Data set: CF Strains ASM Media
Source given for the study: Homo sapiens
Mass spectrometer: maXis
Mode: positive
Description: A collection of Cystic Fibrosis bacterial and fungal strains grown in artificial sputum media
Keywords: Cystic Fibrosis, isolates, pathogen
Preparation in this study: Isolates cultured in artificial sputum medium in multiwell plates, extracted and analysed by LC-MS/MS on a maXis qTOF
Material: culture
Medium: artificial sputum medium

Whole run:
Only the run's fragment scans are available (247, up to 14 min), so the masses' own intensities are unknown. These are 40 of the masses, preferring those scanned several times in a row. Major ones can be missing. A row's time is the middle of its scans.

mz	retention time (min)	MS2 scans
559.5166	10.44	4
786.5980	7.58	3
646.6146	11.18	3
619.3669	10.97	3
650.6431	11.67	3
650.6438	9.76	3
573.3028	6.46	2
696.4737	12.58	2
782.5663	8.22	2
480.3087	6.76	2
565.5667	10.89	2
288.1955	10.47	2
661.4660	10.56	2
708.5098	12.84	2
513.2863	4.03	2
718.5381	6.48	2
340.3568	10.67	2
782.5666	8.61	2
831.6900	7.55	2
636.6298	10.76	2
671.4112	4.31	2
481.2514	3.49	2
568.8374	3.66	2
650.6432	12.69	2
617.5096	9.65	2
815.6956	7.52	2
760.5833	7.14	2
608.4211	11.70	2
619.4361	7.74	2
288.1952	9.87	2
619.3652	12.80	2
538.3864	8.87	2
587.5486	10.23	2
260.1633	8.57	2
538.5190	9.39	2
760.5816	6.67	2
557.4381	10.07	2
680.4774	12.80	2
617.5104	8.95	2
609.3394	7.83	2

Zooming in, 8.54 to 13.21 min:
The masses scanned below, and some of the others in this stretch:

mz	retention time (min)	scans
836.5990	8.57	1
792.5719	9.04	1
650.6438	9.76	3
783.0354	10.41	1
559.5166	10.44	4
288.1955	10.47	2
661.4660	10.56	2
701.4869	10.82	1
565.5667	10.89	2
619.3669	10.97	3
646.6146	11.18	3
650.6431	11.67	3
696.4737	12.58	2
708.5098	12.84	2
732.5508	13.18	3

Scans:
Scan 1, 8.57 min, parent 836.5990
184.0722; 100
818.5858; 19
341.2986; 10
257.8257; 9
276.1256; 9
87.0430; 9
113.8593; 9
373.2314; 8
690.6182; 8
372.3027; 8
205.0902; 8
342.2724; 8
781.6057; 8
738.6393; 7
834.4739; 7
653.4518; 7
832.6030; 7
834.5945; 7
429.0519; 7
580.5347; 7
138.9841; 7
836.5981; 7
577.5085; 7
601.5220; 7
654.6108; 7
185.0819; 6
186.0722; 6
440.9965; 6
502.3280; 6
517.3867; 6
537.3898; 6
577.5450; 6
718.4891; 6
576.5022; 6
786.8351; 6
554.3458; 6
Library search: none. Formula: undetermined. Neutral losses: H2O to 818.5858. Low-mass fragments fit 87.0430 C4H7O2+.

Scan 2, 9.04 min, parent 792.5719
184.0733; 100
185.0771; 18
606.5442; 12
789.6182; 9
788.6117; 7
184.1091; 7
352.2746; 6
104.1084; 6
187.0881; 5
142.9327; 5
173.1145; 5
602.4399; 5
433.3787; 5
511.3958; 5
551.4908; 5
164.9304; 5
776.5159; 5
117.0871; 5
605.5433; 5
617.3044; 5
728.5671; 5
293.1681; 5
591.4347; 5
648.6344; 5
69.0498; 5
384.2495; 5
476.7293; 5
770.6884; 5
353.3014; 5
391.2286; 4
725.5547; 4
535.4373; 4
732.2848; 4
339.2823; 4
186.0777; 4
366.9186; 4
Tentative composition C42H83NO10P+.
Annotated peaks: 606.5442 C38H72NO4+ | 602.4399 C29H65NO9P+ | 535.4373 C33H59O5+ | 511.3958 C30H55O6+ | 433.3787 C25H54O3P+ | 391.2286 C26H31O3+ | 384.2495 C17H39NO6P+ | 184.1091 C6H19NO3P+ | 184.0733 C5H15NO4P+ | 104.1084 C5H14NO+

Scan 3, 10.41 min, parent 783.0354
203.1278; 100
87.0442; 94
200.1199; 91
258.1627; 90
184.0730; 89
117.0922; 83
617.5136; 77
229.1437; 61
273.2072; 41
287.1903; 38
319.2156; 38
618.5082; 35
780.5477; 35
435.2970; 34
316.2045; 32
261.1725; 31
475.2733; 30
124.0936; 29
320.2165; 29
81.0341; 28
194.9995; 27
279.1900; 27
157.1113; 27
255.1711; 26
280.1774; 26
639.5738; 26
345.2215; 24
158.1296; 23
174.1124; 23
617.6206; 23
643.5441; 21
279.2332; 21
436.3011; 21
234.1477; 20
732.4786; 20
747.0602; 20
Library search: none. Formula: undetermined. Neutral losses: HCl to 747.0602. Low-mass fragments fit 117.0922 C6H13O2+, 87.0442 C4H7O2+.

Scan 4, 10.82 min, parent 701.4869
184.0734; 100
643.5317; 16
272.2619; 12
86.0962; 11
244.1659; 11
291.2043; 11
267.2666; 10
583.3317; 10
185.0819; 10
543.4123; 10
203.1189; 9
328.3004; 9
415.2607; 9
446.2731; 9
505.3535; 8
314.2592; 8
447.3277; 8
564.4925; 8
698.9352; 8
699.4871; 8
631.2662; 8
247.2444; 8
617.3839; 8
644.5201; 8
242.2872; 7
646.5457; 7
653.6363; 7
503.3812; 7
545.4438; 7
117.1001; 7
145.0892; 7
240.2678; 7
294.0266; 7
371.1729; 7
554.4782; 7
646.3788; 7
Tentative composition C37H70N2O8P+.
Annotated peaks: 554.4782 C33H64NO5+ | 543.4123 C26H60N2O7P+ | 415.2607 C22H40O5P+ | 328.3004 C23H38N+ | 267.2666 C18H35O+ | 240.2678 C16H34N+ | 185.0819 C9H13O4+ | 184.0734 C5H15NO4P+ | 86.0962 C5H12N+

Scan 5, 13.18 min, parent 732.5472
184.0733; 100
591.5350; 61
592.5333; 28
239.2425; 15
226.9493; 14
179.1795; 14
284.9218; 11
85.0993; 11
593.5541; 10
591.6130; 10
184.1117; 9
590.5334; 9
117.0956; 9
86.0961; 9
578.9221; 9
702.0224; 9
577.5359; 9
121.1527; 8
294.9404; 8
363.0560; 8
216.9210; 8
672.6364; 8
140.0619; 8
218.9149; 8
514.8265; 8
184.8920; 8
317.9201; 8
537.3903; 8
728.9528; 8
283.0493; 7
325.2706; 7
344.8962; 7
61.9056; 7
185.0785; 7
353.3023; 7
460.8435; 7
Composition C40H79NO8P+; not identified further. This scan alone may not settle the call.
Annotated peaks: 593.5541 C38H73O4+ | 592.5333 C37H70NO4+ | 591.5350 C38H71O4+ | 537.3903 C28H58O7P+ | 353.3023 C22H41O3+ | 184.1117 C13H14N+ | 184.0733 C5H15NO4P+ | 179.1795 C13H23+ | 86.0961 C5H12N+

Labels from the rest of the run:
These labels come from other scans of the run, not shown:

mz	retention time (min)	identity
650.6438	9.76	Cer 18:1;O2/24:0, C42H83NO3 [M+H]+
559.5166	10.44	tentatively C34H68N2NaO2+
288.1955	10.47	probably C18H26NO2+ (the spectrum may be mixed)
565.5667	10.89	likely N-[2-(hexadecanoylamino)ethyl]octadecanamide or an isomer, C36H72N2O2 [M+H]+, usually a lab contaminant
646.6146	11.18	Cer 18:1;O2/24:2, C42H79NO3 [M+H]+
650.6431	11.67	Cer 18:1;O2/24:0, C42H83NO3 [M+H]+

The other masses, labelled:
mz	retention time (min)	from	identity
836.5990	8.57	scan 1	unlabelled
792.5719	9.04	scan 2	tentatively C42H83NO10P+
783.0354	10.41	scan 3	unlabelled
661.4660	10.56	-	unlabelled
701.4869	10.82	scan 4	tentatively C37H70N2O8P+
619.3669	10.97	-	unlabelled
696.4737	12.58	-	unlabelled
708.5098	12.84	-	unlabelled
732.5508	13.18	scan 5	probably C40H79NO8P+